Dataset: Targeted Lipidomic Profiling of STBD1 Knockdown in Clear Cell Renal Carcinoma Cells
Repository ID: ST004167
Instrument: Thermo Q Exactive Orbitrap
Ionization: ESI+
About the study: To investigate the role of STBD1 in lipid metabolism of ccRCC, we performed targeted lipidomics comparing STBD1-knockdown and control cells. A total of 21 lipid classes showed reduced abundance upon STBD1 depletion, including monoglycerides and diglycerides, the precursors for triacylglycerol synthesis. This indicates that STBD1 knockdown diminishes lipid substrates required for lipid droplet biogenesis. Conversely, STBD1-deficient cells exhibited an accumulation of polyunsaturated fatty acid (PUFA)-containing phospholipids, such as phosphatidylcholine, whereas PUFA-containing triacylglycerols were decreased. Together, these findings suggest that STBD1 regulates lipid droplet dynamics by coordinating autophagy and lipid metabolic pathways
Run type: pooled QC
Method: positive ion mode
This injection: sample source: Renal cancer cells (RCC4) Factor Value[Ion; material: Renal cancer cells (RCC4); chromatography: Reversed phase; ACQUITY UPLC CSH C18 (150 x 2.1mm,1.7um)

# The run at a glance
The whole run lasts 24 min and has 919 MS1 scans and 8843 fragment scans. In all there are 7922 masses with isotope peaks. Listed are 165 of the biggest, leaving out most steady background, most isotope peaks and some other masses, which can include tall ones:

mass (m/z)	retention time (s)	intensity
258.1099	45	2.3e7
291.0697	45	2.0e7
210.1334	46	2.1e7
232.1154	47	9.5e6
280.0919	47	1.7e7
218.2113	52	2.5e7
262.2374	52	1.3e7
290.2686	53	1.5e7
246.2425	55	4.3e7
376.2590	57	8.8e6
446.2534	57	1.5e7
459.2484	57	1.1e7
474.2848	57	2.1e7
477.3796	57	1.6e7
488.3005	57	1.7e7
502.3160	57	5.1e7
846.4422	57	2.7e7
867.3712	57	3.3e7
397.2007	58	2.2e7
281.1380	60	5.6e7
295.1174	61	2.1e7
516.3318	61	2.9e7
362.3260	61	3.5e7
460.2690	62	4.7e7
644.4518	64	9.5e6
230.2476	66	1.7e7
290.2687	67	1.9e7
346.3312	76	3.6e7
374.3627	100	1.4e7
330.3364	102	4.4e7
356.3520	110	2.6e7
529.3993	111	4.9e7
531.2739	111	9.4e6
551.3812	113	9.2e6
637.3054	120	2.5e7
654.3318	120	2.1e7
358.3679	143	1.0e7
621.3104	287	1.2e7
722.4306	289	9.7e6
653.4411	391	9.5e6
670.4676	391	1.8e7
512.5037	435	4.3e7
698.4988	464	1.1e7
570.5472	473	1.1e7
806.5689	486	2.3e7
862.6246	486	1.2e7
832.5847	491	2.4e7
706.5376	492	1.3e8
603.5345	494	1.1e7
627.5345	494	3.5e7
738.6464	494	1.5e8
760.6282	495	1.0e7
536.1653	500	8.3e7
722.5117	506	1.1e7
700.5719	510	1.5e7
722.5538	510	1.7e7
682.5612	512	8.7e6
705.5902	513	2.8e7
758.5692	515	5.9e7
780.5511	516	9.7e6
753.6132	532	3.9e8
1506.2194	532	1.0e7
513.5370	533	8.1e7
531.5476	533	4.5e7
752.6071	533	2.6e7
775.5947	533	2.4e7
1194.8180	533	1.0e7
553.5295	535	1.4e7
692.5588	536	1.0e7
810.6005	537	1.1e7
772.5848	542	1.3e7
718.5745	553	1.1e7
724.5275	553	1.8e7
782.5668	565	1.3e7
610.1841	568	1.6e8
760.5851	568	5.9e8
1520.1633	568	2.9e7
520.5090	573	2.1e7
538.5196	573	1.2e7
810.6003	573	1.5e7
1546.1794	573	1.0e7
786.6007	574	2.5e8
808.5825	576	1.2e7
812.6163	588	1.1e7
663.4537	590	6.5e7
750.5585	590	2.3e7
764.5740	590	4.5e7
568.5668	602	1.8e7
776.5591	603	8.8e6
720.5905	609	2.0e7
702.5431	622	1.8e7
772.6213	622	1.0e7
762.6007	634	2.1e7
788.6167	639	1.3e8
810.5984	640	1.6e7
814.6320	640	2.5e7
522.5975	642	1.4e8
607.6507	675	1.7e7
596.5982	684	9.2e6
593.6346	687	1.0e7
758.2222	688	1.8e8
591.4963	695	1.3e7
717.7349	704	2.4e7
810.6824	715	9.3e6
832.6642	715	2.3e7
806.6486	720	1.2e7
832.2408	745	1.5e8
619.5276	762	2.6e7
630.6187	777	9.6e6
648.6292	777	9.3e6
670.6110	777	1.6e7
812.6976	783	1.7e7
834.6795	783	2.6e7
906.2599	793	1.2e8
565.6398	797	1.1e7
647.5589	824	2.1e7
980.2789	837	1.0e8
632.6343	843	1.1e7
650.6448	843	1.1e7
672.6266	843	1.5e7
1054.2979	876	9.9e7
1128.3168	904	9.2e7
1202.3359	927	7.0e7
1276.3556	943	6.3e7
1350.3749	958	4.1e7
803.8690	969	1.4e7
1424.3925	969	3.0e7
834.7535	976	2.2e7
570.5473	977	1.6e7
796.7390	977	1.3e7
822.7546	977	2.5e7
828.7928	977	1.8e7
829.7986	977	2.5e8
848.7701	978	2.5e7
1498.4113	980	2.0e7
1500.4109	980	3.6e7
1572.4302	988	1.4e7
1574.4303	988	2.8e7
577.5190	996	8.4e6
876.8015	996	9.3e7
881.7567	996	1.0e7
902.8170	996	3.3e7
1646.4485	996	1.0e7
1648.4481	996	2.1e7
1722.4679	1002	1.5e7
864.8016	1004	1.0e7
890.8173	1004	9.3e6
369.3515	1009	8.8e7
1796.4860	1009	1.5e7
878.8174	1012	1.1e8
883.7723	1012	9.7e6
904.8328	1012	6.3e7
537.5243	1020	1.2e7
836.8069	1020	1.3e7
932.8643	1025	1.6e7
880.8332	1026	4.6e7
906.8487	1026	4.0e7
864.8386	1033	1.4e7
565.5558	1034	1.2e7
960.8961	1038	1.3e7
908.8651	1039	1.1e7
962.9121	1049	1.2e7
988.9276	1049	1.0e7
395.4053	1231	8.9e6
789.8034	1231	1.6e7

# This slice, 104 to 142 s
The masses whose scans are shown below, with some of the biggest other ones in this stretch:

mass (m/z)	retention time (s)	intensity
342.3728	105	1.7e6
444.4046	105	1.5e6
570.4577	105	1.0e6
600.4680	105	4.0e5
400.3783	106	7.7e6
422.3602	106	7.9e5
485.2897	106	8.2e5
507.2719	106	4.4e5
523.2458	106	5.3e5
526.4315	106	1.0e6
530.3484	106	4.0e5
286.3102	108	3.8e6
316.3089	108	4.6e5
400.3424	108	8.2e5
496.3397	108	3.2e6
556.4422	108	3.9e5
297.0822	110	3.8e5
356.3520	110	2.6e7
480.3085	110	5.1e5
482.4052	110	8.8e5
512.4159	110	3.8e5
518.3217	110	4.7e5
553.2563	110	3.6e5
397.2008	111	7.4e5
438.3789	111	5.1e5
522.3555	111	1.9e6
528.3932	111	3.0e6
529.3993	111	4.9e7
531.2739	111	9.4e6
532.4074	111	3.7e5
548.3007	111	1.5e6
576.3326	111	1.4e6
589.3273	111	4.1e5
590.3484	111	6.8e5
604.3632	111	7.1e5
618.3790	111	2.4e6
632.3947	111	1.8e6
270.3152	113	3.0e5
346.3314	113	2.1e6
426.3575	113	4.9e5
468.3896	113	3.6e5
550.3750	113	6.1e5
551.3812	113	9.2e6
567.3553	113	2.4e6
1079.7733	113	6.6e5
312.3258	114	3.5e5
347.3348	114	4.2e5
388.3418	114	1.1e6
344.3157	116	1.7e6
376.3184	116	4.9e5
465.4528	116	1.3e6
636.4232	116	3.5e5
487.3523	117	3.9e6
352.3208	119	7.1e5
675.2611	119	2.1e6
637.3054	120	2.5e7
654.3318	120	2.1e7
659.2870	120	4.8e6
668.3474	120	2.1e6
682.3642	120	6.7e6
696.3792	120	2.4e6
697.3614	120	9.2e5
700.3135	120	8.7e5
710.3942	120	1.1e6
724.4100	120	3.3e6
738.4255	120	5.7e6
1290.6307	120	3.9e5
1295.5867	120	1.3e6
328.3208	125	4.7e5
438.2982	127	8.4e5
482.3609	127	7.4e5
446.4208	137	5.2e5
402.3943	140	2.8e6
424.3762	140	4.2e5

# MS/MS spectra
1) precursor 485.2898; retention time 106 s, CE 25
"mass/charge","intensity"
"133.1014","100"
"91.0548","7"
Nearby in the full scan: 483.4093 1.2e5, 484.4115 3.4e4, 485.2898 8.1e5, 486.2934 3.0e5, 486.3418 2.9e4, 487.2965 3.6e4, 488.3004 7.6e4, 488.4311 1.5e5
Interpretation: [M+H]+ of C29H40O6; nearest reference CCCc1ccc(C2OC(C(O)CO)C3OC(c4ccc(CCC)cc4)OC(CCC)C3O2)cc1, or a close isomer.
Fragment ions: 91.0548 C7H7+; 133.1014 C10H13+

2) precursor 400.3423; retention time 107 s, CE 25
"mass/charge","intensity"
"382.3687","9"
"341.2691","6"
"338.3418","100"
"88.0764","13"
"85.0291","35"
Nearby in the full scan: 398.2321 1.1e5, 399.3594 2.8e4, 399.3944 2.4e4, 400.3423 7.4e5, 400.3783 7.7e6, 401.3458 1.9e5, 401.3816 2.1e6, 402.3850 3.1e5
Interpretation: The ion is C23H46NO4+. The spectrum may be mixed.

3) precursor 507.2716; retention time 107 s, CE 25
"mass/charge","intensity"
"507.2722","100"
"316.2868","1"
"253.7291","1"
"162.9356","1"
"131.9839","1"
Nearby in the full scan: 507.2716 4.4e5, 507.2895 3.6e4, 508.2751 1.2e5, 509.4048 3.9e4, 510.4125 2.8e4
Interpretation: Comes out with scan 1, and the two masses fit one molecule, C29H40O6, as [M+H]+ there and [M+Na]+ here. That would make the ion C29H40NaO6+.

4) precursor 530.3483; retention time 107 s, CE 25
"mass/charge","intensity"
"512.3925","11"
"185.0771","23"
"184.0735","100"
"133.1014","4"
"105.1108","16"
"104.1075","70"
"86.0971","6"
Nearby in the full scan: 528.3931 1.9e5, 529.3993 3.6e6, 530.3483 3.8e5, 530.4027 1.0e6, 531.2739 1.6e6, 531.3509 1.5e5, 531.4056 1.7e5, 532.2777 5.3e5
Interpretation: Fragments with one fitting formula: 104.1075 C5H14NO+, 86.0971 C5H12N+. Possible markers: 104.1075 (choline). The spectrum may be mixed.

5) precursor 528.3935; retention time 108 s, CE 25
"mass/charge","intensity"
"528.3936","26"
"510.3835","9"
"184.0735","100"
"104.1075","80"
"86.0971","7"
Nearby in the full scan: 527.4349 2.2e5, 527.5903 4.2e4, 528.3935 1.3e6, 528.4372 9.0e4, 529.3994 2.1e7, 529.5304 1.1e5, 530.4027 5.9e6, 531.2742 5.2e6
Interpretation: Fragments with one fitting formula: 104.1075 C5H14NO+, 86.0971 C5H12N+. Possible markers: 104.1075 (choline).

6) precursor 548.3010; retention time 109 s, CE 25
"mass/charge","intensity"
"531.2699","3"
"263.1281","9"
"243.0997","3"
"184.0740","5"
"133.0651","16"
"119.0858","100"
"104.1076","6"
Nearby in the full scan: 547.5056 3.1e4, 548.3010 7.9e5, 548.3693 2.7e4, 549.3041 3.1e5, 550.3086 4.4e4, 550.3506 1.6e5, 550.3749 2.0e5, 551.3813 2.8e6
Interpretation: Fragments with one fitting formula: 119.0858 C9H11+, 104.1076 C5H14NO+.

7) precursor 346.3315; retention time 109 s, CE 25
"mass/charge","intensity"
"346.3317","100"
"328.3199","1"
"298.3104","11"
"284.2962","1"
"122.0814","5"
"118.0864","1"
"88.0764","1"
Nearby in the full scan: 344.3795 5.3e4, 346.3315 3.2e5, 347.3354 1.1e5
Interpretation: The ion is C20H44NO3+.

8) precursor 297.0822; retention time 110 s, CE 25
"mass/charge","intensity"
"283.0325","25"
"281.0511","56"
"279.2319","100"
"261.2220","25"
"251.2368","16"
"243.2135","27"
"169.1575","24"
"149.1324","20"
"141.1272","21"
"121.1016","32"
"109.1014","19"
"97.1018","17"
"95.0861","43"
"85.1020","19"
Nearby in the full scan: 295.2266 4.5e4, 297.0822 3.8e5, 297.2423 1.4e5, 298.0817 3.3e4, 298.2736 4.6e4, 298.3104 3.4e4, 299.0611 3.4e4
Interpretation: Fragments with one fitting formula: 95.0861 C7H11+, 85.1020 C6H13+.

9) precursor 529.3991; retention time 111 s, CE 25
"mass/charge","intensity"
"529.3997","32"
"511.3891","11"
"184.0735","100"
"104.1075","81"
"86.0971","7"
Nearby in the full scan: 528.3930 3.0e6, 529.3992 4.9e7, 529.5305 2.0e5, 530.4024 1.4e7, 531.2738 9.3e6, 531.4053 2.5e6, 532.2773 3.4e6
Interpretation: Tentative formulas, best first: C32H53N2O4+, score 0.76. If right, neutral C32H52N2O4, [M+H]+. Assuming C32H53N2O4+: fragment formulas: 104.1075 C5H14NO+, 86.0971 C5H12N+.

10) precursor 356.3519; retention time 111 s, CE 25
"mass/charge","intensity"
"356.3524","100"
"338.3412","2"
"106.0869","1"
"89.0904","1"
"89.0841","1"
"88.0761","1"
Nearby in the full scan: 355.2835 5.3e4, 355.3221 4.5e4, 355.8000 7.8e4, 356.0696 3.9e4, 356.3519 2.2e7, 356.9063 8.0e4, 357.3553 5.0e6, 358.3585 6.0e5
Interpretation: Ion formula probably C22H46NO2+. Estimated probability 0.58.
Chance of each structure: n-oleyldiethanolamine, CCCCCCCCC=CCCCCCCCCN(CCO)CCO as [M+H]+ (0.14); 16-cyclohexylhexadecanoic acid, O=C(O)CCCCCCCCCCCCCCCC1CCCCC1 as [M+NH4]+ (0.05); not listed (0.81)
Fragment ions: 88.0761 C4H10NO+; 106.0869 C4H12NO2+; 356.3524 C22H46NO2+ (precursor)

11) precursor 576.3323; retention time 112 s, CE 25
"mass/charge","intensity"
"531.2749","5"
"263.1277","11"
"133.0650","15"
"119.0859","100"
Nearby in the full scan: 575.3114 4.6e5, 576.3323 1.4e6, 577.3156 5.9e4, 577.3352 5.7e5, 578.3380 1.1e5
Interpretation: Fragments with one fitting formula: 133.0650 C9H9O+, 119.0859 C9H11+.

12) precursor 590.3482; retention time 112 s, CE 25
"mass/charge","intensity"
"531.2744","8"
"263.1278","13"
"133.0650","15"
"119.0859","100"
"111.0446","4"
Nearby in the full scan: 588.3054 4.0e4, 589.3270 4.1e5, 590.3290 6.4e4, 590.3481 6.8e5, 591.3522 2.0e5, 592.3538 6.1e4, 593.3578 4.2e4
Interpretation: Fragments with one fitting formula: 133.0650 C9H9O+, 119.0859 C9H11+. Tentative formulas, best first: C28H52N3O8S+, score 0.08.

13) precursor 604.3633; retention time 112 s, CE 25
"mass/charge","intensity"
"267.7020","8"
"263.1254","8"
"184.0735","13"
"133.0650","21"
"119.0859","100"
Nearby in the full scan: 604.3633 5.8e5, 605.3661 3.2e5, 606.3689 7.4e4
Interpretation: Ion formula probably C37H50NO6+. Estimated probability 0.51.
Fragment ions: 119.0859 C9H11+; 133.0650 C9H9O+

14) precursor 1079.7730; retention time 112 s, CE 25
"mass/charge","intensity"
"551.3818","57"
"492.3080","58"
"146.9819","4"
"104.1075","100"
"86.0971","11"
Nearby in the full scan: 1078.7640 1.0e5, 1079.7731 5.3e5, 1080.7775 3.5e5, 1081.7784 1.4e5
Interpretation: Fragments with one fitting formula: 104.1075 C5H14NO+, 86.0971 C5H12N+. Possible markers: 104.1075 (choline).

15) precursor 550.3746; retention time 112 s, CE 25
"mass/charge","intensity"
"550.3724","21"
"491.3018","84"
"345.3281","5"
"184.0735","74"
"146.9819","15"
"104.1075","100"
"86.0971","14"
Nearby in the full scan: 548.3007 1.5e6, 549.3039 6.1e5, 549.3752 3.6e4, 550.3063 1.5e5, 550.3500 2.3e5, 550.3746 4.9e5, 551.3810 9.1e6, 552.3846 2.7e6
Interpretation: Fragments with one fitting formula: 104.1075 C5H14NO+, 86.0971 C5H12N+. Possible markers: 104.1075 (choline).

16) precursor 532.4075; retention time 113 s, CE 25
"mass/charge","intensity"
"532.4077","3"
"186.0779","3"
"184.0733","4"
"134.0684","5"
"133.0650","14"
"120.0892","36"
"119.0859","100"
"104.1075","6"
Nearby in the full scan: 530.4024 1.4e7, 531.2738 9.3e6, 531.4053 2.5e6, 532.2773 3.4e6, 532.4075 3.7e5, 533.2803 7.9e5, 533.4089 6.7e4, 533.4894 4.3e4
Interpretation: Fragments with one fitting formula: 133.0650 C9H9O+, 119.0859 C9H11+, 104.1075 C5H14NO+. The spectrum may be mixed.

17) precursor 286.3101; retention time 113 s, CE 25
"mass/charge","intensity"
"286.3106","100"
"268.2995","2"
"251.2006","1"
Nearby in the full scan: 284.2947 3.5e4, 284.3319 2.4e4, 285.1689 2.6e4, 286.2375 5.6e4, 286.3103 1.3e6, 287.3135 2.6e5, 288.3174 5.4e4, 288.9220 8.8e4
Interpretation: The ion is C18H40NO+. A better scan would help confirm this.

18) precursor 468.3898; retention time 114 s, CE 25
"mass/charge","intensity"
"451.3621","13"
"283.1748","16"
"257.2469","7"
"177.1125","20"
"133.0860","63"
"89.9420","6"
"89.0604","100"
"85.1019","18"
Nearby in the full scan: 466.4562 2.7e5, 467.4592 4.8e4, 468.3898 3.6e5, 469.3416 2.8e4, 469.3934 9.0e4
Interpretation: Likely formula C24H50O7 ([M+NH4]+, ion C24H54NO7+). Estimated probability 0.83. Class: Organooxygen compounds.
Chance of each structure for C24H50O7 [M+NH4]+: Hexaethylene glycol monododecyl ether, CCCCCCCCCCCCOCCOCCOCCOCCOCCOCCO (0.32); CCCCCCCCCCC(C)OCCOCCOCCOCCOCCOCCO (in silico) (0.05); not listed (0.63)
Fragment ions: 85.1019 C6H13+

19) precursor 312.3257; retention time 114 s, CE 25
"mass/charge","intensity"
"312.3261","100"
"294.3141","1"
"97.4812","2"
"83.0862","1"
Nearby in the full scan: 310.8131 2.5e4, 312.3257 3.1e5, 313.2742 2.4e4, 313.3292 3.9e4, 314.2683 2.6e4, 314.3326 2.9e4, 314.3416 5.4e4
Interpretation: Ion formula probably C20H42NO+. A better scan would help confirm this.

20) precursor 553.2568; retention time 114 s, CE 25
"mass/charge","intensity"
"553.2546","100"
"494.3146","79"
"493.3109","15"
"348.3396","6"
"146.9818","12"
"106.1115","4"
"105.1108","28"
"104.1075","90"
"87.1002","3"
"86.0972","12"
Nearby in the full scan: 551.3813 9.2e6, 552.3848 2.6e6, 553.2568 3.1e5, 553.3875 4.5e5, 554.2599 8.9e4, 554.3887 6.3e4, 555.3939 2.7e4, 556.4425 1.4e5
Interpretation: Fragments with one fitting formula: 104.1075 C5H14NO+, 86.0972 C5H12N+. Possible markers: 104.1075 (choline). The spectrum may be mixed.

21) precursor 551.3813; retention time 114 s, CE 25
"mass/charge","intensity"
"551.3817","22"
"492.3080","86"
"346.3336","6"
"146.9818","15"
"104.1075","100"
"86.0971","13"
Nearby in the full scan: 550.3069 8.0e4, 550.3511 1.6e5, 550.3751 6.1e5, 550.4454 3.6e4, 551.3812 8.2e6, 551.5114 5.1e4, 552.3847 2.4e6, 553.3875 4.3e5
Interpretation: Fragments with one fitting formula: 104.1075 C5H14NO+, 86.0971 C5H12N+. Possible markers: 104.1075 (choline).

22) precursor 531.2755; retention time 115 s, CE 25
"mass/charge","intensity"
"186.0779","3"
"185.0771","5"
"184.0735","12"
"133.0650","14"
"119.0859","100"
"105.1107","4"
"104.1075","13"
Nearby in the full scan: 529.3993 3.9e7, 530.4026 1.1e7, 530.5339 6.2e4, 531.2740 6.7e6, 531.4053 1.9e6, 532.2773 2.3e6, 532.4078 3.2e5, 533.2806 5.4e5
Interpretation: Fragments with one fitting formula: 133.0650 C9H9O+, 119.0859 C9H11+, 104.1075 C5H14NO+. Tentative formulas, best first: C21H43N2O13+, score 0.21.

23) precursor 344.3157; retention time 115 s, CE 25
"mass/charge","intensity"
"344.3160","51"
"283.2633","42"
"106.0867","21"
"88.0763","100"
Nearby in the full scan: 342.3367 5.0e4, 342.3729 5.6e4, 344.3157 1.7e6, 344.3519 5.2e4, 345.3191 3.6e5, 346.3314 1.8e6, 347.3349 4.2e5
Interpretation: [M+H]+ of C20H41NO3; a weak lead is N,N-bis(2-hydroxyethyl)hexadecanamide, CCCCCCCCCCCCCCCC(=O)N(CCO)CCO or something close to it. Estimated probability 0.65. Class: Fatty Acyls.
Fragment ions: 88.0763 C4H10NO+; 106.0867 C4H12NO2+; 344.3160 C20H42NO3+ (precursor)

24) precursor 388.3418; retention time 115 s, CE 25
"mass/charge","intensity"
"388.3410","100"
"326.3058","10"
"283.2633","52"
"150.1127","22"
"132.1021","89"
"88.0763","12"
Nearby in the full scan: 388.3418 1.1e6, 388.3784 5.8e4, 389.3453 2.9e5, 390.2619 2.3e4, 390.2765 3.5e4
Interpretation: Fragments with one fitting formula: 150.1127 C6H16NO3+, 132.1021 C6H14NO2+, 88.0763 C4H10NO+.

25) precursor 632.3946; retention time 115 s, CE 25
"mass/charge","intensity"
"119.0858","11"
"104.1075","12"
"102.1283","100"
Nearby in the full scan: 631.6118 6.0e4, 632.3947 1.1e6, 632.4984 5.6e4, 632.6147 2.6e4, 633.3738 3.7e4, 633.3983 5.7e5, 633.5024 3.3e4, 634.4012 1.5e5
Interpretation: Tentative formulas, best first: C39H54NO6+, score 0.85. Assuming C39H54NO6+: assigned product ions: 119.0858 C9H11+, 104.1075 C5H14NO+, 102.1283 C6H16N+.

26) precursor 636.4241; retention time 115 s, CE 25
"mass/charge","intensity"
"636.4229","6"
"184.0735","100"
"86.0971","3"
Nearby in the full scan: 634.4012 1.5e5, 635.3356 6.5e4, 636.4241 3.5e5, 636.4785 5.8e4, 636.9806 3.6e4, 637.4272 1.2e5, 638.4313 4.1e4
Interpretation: Likely formula C32H62NO9P ([M+H]+, ion C32H63NO9P+). Estimated probability 0.85.
Fragment ions: 184.0735 C5H15NO4P+; 636.4229 C32H63NO9P+ (precursor)

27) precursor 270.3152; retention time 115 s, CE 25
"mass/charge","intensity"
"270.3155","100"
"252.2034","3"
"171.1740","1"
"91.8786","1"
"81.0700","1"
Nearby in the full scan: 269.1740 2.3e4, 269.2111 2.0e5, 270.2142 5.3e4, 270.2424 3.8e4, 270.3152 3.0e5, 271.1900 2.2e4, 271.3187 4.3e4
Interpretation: Ion formula probably C18H40N+.

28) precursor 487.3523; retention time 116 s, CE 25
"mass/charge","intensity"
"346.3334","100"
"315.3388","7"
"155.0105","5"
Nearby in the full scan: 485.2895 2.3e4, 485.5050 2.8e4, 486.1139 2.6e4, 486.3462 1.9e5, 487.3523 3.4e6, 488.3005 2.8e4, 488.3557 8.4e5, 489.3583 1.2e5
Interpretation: Tentative formulas, best first: C29H47N2O4+, score 0.72. If right, neutral C29H46N2O4, [M+H]+.

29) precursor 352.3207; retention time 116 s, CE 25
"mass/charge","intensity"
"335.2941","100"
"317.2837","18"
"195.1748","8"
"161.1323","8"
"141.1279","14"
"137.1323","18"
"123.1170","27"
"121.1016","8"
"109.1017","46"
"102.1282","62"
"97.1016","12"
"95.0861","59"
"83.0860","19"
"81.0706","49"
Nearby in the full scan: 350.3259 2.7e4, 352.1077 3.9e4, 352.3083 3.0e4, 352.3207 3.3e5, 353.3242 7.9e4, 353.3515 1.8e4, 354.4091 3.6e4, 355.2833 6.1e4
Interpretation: The ion is C22H42NO2+. Estimated probability 0.99.
Fragment ions: 81.0706 C6H9+; 83.0860 C6H11+; 95.0861 C7H11+; 97.1016 C7H13+; 109.1017 C8H13+; 121.1016 C9H13+; 123.1170 C9H15+; 137.1323 C10H17+; 141.1279 C9H17O+; 161.1323 C12H17+; 195.1748 C13H23O+ loss of C9H19NO

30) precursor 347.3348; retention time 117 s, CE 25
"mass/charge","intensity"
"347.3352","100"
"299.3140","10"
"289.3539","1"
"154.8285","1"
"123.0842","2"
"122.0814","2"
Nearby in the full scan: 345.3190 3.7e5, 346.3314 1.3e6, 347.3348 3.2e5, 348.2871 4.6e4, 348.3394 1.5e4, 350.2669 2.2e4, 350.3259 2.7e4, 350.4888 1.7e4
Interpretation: The ion is C20H44NO3+. The selected precursor is its M+1 isotope peak.

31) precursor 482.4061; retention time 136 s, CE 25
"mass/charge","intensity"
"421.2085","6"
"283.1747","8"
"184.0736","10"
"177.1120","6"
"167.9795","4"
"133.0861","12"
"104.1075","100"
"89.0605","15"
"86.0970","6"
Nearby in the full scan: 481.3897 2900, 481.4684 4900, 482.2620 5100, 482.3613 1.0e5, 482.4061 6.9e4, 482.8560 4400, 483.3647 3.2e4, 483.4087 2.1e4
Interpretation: Ion formula probably C25H56NO7+. Estimated probability 0.75. The spectrum may be mixed.

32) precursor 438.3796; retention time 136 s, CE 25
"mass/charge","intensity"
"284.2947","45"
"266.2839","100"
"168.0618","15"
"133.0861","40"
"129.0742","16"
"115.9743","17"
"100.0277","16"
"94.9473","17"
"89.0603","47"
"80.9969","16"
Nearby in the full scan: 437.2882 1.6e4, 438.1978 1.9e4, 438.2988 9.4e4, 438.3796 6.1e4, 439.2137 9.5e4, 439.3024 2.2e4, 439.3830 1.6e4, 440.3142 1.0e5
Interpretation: Ion formula probably C23H52NO6+. A better scan would help confirm this. The spectrum may be mixed.

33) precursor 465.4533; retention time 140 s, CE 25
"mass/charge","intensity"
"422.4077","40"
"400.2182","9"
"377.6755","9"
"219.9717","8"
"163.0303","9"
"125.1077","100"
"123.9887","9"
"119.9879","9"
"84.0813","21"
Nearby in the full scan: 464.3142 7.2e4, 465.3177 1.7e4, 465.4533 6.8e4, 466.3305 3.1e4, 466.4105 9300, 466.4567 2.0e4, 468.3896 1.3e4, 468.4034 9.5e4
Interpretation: Fragments with one fitting formula: 125.1077 C7H13N2+, 84.0813 C5H10N+. Possible markers: 84.0813 (lysine or pipecolate immonium).

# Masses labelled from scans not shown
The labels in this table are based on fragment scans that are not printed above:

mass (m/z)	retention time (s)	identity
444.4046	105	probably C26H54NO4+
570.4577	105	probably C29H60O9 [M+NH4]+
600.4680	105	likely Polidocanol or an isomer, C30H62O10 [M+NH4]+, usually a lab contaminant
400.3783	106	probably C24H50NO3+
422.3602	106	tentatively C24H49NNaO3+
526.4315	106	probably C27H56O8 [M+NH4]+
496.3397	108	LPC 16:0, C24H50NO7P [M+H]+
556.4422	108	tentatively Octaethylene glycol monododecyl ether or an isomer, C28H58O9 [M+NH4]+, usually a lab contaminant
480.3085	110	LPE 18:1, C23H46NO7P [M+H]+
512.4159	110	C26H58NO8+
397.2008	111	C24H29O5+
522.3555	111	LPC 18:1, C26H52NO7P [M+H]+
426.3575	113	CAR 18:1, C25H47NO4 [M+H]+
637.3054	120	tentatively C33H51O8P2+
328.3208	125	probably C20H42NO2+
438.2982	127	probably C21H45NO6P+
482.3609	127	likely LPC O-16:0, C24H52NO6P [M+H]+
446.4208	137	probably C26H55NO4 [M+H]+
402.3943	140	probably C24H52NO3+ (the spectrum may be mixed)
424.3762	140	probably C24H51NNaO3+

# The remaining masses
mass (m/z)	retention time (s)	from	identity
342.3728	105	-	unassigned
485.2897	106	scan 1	tentatively CCCc1ccc(C2OC(C(O)CO)C3OC(c4ccc(CCC)cc4)OC(CCC)C3O2)cc1 or an isomer, C29H40O6 [M+H]+
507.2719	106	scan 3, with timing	probably [M+Na]+ of the molecule that gives 485.2897 (C29H40O6)
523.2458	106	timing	probably [M+K]+ of the molecule that gives 485.2897 (C29H40O6)
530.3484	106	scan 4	unassigned
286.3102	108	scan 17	probably C18H40NO+, in a PEG-type series, so probably a contaminant
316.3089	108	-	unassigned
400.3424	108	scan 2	probably C23H46NO4+ (the spectrum may be mixed)
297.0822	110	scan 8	unassigned
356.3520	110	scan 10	tentatively C22H46NO2+
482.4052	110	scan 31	tentatively C25H56NO7+ (the spectrum may be mixed)
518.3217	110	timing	probably [M+Na]+ of the molecule that gives 496.3397 (LPC 16:0)
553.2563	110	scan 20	unassigned
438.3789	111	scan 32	tentatively C23H52NO6+ (the spectrum may be mixed)
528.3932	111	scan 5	unassigned
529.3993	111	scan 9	unassigned
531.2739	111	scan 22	unassigned
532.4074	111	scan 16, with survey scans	probably an isotope peak of 529.3993
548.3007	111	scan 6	unassigned
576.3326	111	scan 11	unassigned
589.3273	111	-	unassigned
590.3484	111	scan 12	unassigned
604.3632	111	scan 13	tentatively C37H50NO6+
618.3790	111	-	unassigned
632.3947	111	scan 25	unassigned
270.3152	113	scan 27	tentatively C18H40N+
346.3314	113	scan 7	probably C20H44NO3+
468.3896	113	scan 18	probably C24H50O7 [M+NH4]+
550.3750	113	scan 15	unassigned
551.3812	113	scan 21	unassigned
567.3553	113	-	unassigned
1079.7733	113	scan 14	unassigned
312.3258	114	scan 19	tentatively C20H42NO+
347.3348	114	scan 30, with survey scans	probably an isotope peak of 346.3314
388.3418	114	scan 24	unassigned
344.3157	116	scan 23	tentatively N,N-bis(2-hydroxyethyl)hexadecanamide or an isomer, C20H41NO3 [M+H]+, usually a lab contaminant
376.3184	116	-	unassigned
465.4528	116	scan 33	unassigned
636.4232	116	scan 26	probably C32H62NO9P [M+H]+
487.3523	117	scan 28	unassigned
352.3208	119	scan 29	C22H42NO2+
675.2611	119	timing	probably [M+K]+ of the molecule that gives 637.3054 (tentatively C33H50O8P2)
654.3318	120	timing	probably [M+NH4]+ of the molecule that gives 637.3054 (tentatively C33H50O8P2)
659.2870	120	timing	probably [M+Na]+ of the molecule that gives 637.3054 (tentatively C33H50O8P2)
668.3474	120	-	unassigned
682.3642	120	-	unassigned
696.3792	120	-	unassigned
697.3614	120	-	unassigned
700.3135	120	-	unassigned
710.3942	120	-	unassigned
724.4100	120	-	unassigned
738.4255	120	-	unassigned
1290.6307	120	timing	probably [2M+NH4]+ of the molecule that gives 637.3054 (tentatively C33H50O8P2)
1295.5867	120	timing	probably [2M+Na]+ of the molecule that gives 637.3054 (tentatively C33H50O8P2)

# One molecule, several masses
- At 106 s, 3 masses probably come from one molecule, tentatively CCCc1ccc(C2OC(C(O)CO)C3OC(c4ccc(CCC)cc4)OC(CCC)C3O2)cc1 or an isomer (C29H40O6): 485.2897 [M+H]+, 507.2719 [M+Na]+ and 523.2458 [M+K]+.
- At 108 s, 2 masses probably come from one molecule, LPC 16:0 (C24H50NO7P): 496.3397 [M+H]+ and 518.3217 [M+Na]+.
- At 120 s, 6 masses probably come from one molecule, C33H50O8P2: 637.3054 [M+H]+, 659.2870 [M+Na]+, 654.3318 [M+NH4]+, 675.2611 [M+K]+, 1295.5867 [2M+Na]+ and 1290.6307 [2M+NH4]+.